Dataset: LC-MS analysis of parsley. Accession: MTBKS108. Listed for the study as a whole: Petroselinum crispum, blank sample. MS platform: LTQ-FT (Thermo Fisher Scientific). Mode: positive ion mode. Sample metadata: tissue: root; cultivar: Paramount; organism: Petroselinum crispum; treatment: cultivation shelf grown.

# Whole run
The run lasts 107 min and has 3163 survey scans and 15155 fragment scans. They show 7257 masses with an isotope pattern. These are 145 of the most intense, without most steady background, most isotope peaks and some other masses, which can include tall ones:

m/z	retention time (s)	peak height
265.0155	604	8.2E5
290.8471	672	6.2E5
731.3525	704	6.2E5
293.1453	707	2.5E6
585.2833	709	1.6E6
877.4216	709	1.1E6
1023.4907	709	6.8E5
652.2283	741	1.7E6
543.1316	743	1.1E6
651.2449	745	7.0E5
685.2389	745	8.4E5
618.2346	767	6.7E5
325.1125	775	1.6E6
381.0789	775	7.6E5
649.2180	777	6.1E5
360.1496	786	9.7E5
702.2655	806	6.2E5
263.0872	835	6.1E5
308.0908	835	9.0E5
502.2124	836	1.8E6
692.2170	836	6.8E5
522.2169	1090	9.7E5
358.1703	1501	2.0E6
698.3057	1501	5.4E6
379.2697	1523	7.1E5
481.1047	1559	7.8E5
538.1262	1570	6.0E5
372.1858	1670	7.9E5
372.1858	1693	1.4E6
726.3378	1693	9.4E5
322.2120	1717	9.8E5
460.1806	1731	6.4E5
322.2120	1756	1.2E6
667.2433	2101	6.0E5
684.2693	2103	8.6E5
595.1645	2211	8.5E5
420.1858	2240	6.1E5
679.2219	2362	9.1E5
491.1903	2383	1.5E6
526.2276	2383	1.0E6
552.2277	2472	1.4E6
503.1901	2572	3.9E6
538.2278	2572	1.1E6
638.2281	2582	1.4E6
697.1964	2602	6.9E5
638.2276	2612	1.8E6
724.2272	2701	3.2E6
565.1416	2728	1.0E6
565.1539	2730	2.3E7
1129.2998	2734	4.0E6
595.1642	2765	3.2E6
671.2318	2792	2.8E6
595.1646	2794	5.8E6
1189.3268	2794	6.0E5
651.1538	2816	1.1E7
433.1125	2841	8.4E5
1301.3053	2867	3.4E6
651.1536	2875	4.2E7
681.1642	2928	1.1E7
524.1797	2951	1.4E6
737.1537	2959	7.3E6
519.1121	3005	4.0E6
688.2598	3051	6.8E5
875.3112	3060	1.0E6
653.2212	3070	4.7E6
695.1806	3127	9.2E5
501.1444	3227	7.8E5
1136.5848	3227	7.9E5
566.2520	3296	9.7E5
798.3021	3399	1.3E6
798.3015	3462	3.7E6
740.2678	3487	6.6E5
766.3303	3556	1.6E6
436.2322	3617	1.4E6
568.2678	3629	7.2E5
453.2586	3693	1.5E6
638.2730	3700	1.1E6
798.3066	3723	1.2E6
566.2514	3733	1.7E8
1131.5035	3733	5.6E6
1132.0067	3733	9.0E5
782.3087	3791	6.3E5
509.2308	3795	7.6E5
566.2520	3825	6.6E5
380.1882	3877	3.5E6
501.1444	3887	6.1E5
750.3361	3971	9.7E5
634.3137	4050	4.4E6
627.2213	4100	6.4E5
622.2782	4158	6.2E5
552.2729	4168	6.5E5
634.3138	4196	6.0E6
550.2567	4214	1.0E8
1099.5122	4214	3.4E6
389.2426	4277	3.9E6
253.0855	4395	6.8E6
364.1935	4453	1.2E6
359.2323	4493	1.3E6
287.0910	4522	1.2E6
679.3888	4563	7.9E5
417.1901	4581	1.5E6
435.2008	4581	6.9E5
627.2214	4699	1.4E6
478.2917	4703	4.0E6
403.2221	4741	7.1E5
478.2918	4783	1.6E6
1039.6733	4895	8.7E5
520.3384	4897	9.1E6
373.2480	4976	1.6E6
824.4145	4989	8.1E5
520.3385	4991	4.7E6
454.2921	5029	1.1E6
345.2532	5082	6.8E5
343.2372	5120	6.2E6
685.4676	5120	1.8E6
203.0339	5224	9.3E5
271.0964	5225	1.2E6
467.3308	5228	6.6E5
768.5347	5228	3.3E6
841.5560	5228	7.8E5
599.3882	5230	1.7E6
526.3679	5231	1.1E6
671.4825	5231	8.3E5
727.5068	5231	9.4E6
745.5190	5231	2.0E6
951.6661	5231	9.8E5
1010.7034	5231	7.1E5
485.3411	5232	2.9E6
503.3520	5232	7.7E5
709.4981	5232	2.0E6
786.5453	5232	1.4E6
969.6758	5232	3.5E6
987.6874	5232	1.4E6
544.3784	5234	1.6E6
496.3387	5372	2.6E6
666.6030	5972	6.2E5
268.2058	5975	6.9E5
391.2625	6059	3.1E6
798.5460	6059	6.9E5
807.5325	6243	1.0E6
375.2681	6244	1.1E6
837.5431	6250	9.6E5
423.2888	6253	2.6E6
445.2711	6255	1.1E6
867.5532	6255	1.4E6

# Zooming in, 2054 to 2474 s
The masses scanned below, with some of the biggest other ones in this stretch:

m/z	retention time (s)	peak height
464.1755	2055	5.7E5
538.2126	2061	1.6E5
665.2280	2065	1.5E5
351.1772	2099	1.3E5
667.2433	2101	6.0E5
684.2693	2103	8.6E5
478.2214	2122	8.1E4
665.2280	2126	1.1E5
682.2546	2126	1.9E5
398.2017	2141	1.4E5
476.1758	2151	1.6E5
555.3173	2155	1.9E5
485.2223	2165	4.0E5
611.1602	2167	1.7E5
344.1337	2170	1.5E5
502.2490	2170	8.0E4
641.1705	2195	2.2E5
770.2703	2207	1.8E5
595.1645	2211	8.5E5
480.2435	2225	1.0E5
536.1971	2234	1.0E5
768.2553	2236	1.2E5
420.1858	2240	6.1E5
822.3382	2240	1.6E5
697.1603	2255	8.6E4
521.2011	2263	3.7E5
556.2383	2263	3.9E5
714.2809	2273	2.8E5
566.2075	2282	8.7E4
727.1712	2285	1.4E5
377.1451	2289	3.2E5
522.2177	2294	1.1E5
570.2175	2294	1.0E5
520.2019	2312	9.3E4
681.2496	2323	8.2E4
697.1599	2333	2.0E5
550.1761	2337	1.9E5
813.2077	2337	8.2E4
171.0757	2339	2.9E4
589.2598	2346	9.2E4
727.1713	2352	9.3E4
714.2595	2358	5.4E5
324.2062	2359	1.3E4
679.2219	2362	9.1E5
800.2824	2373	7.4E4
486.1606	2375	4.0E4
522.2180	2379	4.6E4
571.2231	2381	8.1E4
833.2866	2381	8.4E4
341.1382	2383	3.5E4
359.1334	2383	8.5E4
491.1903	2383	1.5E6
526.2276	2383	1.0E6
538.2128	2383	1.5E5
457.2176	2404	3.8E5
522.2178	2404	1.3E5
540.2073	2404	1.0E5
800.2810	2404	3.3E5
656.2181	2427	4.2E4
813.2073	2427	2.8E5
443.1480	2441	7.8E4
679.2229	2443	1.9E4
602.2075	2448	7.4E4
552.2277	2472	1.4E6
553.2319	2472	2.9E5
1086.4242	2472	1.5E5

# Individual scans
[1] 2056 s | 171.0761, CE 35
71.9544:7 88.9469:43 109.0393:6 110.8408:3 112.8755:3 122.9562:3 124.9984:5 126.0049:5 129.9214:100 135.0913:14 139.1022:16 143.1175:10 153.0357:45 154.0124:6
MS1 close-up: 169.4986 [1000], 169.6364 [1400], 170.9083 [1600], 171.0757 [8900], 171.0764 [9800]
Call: By mass alone: 109.0393 C5H5N2O+. The spectrum may be mixed.

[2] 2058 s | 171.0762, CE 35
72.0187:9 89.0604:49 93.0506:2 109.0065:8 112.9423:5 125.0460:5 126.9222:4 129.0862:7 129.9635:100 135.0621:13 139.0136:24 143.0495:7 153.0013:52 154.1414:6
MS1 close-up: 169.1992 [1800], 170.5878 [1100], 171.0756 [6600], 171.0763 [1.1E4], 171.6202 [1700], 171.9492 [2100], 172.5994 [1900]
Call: By mass alone: 89.0604 C4H9O2+.

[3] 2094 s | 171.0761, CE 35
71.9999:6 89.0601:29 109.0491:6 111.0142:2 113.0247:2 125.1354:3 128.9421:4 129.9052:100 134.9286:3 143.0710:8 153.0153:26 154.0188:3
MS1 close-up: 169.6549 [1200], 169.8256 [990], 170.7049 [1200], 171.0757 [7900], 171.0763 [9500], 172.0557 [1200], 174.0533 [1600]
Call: By mass alone: 143.0710 C7H11O3+, 89.0601 C4H9O2+.

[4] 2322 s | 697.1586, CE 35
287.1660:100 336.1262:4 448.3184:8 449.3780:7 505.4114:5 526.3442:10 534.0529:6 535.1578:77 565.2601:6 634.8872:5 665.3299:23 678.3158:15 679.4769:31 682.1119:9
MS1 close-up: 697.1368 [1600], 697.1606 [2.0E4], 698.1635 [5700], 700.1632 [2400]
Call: Best ion formula, uncertain: C30H33O19+. This scan alone may not settle the call.

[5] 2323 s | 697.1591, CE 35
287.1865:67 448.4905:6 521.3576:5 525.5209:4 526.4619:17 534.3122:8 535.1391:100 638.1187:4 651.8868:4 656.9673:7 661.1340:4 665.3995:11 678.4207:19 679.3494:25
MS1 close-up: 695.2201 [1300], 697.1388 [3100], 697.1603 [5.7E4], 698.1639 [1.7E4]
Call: Best ion formula, uncertain: C30H33O19+. This scan alone may not settle the call. Much of the strong signal is not assigned to this ion.

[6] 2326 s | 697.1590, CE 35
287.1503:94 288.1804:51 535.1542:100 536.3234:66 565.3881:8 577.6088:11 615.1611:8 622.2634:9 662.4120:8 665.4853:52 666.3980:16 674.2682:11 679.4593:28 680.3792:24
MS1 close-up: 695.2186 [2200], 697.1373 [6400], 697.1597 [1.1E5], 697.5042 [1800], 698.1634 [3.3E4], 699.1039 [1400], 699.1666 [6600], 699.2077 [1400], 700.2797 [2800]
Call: Best ion formula, uncertain: C30H33O19+. This scan alone may not settle the call. Much of the strong signal is not assigned to this ion.

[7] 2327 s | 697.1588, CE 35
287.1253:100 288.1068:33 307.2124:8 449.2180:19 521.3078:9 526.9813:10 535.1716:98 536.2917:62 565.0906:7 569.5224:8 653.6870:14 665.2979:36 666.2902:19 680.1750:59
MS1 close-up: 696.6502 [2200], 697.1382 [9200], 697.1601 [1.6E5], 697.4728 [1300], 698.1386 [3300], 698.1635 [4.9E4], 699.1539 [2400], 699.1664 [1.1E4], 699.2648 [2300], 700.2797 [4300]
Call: Best ion formula, uncertain: C30H33O19+. This scan alone may not settle the call. Much of the strong signal is not assigned to this ion.

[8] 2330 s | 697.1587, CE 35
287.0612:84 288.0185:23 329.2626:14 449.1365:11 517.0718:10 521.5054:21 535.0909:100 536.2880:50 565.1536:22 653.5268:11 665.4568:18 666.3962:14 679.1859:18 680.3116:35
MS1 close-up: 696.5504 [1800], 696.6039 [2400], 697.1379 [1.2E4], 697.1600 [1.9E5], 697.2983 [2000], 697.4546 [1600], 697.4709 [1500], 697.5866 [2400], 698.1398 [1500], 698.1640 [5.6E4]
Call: Best ion formula, uncertain: C30H33O19+. This scan alone may not settle the call. (p = 0.80).
Fragment ions: 565.1536: C26H29O14+; 535.0909: C20H23O17+; 449.1365: C29H21O5+; 287.0612: C8H15O11+

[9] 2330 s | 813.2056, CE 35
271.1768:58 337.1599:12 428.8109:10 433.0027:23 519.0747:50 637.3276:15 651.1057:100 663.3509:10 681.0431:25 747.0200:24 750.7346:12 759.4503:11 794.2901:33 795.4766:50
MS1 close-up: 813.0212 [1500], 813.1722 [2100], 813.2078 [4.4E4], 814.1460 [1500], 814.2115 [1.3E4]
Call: Best ion formula, uncertain: C33H42NaO22+. Much of the strong signal is not assigned to this ion.

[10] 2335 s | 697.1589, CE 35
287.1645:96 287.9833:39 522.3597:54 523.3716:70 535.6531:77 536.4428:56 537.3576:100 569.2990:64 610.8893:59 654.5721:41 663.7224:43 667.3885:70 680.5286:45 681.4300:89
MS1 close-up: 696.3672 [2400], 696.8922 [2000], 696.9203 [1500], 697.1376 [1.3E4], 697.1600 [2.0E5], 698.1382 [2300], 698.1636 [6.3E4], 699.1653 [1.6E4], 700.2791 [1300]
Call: Best ion formula, uncertain: C30H33O19+. This scan alone may not settle the call. Much of the strong signal is not assigned to this ion.

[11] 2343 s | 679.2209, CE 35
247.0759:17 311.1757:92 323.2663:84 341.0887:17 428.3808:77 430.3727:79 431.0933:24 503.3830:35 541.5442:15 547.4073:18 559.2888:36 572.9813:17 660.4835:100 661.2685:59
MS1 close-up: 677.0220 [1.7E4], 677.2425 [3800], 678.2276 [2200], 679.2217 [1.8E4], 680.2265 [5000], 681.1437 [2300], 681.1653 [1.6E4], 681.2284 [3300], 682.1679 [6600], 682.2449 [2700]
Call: Best ion formula, uncertain: C30H40NaO16+. This scan alone may not settle the call. Much of the strong signal is not assigned to this ion.

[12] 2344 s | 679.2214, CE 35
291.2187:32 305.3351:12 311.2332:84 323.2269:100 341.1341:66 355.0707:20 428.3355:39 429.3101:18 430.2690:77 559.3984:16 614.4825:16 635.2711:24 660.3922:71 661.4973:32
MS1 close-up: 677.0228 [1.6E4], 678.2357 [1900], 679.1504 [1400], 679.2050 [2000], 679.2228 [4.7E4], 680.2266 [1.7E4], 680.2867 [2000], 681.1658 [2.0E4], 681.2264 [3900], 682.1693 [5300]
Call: Best ion formula, uncertain: C30H40NaO16+. Much of the strong signal is not assigned to this ion.

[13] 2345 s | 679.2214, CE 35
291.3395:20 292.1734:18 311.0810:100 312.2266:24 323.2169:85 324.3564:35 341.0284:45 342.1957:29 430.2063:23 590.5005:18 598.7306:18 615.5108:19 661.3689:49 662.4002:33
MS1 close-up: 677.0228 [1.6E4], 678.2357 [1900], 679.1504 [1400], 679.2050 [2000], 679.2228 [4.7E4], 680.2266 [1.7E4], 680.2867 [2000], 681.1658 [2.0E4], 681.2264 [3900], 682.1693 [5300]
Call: Best ion formula, uncertain: C30H40NaO16+. This scan alone may not settle the call. Much of the strong signal is not assigned to this ion.

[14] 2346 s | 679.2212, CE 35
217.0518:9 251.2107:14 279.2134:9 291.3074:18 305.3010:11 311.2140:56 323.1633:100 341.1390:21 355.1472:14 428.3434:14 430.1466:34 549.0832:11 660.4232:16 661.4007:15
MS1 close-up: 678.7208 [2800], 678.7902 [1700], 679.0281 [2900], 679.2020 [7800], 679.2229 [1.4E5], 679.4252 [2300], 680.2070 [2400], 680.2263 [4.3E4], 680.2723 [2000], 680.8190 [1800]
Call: Best ion formula, uncertain: C30H40NaO16+. This scan alone may not settle the call. (p = 0.80).
Fragment ions: 549.0832: C22H22NaO15+; 341.1390: C20H21O5+

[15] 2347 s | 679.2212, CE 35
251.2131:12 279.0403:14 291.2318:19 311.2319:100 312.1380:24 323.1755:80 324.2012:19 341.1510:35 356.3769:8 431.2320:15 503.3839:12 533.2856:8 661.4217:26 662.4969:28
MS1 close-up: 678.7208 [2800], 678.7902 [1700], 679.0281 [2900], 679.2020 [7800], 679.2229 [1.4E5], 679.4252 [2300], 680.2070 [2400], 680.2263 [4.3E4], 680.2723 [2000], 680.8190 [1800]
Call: Best ion formula, uncertain: C30H40NaO16+. This scan alone may not settle the call.

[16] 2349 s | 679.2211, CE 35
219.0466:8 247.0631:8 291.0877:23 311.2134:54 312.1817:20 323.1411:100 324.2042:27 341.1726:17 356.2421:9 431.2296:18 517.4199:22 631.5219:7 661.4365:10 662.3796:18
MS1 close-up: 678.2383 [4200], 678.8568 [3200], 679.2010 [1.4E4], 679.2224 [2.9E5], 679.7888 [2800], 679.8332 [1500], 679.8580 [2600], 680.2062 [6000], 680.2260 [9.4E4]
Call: Best ion formula, uncertain: C30H40NaO16+. This scan alone may not settle the call.

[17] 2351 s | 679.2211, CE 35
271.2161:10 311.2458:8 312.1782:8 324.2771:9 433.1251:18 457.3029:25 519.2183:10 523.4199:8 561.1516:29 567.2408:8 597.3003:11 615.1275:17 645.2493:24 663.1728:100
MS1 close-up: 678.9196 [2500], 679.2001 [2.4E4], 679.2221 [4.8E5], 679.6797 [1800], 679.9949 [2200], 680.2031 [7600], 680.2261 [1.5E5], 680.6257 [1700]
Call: Best ion formula, uncertain: C30H40NaO16+. This scan alone may not settle the call. Much of the strong signal is not assigned to this ion.

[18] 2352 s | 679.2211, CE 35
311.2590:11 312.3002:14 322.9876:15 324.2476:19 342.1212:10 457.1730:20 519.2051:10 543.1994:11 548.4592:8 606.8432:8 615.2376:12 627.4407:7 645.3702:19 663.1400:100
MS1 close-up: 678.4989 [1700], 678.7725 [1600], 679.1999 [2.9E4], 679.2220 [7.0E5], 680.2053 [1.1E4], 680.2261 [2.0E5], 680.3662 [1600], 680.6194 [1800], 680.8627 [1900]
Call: Best ion formula, uncertain: C30H40NaO16+. This scan alone may not settle the call. Much of the strong signal is not assigned to this ion.

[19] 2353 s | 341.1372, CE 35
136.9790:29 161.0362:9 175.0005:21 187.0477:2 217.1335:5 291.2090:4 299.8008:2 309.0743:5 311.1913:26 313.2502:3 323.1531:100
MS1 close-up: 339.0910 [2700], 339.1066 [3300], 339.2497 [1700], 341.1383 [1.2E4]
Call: Best ion formula, uncertain: C20H21O5+. This scan alone may not settle the call. Much of the strong signal is not assigned to this ion.

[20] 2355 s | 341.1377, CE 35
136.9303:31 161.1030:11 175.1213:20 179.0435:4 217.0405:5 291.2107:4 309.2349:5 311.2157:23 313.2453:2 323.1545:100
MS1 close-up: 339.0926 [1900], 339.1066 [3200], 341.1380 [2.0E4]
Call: Best ion formula, uncertain: C20H21O5+. This scan alone may not settle the call. Much of the strong signal is not assigned to this ion.

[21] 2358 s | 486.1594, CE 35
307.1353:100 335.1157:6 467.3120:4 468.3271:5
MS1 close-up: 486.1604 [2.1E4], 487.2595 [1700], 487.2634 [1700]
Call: Ranked ion formulas (unconfirmed): C25H28NO7S+, score 0.09.

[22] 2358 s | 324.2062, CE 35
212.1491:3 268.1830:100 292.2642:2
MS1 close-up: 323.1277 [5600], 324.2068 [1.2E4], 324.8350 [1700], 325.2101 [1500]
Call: Ranked ion formulas (unconfirmed): C20H26N3O+, score 0.21.

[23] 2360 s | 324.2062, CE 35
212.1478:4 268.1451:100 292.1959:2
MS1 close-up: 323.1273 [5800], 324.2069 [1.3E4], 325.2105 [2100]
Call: Ranked ion formulas (unconfirmed): C20H26N3O+, score 0.18.

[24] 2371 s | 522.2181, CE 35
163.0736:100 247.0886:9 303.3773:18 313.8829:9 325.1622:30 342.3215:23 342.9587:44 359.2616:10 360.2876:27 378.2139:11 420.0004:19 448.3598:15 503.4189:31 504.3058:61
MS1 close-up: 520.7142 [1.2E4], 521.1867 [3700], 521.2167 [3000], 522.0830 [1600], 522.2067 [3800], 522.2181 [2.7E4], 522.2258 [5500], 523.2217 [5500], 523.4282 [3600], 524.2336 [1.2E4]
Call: Best ion formula, uncertain: C22H36NO13+. Much of the strong signal is not assigned to this ion.

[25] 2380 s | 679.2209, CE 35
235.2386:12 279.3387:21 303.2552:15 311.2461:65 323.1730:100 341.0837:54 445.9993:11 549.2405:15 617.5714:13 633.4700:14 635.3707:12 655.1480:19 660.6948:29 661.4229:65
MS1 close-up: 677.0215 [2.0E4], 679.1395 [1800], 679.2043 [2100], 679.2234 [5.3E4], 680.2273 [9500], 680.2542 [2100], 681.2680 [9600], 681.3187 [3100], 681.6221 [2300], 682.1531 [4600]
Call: Best ion formula, uncertain: C30H40NaO16+. This scan alone may not settle the call. Much of the strong signal is not assigned to this ion.

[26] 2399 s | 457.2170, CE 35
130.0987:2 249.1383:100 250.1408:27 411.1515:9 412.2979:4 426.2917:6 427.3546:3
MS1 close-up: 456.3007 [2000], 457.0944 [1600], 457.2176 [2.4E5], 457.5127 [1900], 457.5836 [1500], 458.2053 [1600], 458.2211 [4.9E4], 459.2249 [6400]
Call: Ranked ion formulas (unconfirmed): C21H33N2O9+, score 0.15.

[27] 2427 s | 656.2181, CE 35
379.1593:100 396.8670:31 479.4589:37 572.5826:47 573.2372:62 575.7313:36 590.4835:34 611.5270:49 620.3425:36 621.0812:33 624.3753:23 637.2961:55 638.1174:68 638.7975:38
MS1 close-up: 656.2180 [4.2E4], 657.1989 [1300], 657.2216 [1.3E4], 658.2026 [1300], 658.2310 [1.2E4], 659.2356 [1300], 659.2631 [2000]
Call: Best ion formula, uncertain: C29H38NO16+. Much of the strong signal is not assigned to this ion.

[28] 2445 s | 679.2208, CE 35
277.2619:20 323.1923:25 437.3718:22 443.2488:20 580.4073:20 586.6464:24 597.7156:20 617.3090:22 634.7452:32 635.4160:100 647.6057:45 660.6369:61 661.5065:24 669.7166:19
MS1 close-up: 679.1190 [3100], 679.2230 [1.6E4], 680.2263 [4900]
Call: Best ion formula, uncertain: C30H40NaO16+. Much of the strong signal is not assigned to this ion.

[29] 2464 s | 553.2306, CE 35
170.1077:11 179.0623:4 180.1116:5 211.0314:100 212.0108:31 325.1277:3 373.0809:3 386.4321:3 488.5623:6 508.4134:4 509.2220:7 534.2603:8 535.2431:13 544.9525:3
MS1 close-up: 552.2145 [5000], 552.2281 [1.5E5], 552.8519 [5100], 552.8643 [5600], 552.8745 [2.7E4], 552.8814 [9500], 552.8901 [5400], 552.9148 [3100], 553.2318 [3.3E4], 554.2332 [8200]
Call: Not annotated. The spectrum may be mixed.

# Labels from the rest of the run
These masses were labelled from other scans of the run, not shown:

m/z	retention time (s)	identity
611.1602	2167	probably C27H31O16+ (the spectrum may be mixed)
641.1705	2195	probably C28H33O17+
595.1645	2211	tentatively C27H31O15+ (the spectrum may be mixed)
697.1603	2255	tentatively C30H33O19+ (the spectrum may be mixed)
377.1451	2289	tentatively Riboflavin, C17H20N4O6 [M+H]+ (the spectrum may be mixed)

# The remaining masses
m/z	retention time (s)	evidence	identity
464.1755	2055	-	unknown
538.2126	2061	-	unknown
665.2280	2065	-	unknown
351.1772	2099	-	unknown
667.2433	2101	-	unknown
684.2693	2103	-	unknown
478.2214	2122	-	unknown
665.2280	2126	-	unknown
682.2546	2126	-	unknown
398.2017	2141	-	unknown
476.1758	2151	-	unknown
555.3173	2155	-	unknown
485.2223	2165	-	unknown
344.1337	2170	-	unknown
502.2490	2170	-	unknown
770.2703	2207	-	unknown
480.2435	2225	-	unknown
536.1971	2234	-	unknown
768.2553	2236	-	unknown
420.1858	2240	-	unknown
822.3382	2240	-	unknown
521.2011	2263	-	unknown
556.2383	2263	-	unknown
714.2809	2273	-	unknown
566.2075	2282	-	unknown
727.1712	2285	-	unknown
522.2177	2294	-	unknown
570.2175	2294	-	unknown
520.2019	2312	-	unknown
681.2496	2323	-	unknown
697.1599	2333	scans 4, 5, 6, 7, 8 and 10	tentatively C30H33O19+
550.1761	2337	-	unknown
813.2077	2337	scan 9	tentatively C33H42NaO22+ (the spectrum may be mixed)
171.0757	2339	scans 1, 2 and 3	unknown
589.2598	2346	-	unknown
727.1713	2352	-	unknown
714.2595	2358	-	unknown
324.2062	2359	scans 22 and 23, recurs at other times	unknown (perhaps background, or a peak's tail)
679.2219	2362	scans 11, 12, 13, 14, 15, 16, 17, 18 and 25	tentatively C30H40NaO16+ (the spectrum may be mixed)
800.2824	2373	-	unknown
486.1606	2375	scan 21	unknown
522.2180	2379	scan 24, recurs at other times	tentatively C22H36NO13+ (the spectrum may be mixed) (perhaps background, or a peak's tail)
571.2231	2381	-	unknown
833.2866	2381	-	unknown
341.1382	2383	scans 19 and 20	tentatively C20H21O5+ (the spectrum may be mixed)
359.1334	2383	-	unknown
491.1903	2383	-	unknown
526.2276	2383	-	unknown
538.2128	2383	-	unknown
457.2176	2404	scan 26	unknown
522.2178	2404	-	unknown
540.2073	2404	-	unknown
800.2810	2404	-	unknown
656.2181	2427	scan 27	tentatively C29H38NO16+ (the spectrum may be mixed)
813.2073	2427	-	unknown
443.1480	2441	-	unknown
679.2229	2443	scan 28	tentatively C30H40NaO16+ (the spectrum may be mixed)
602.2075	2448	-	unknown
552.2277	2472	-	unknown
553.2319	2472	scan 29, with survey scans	probably an isotope peak of 552.2277
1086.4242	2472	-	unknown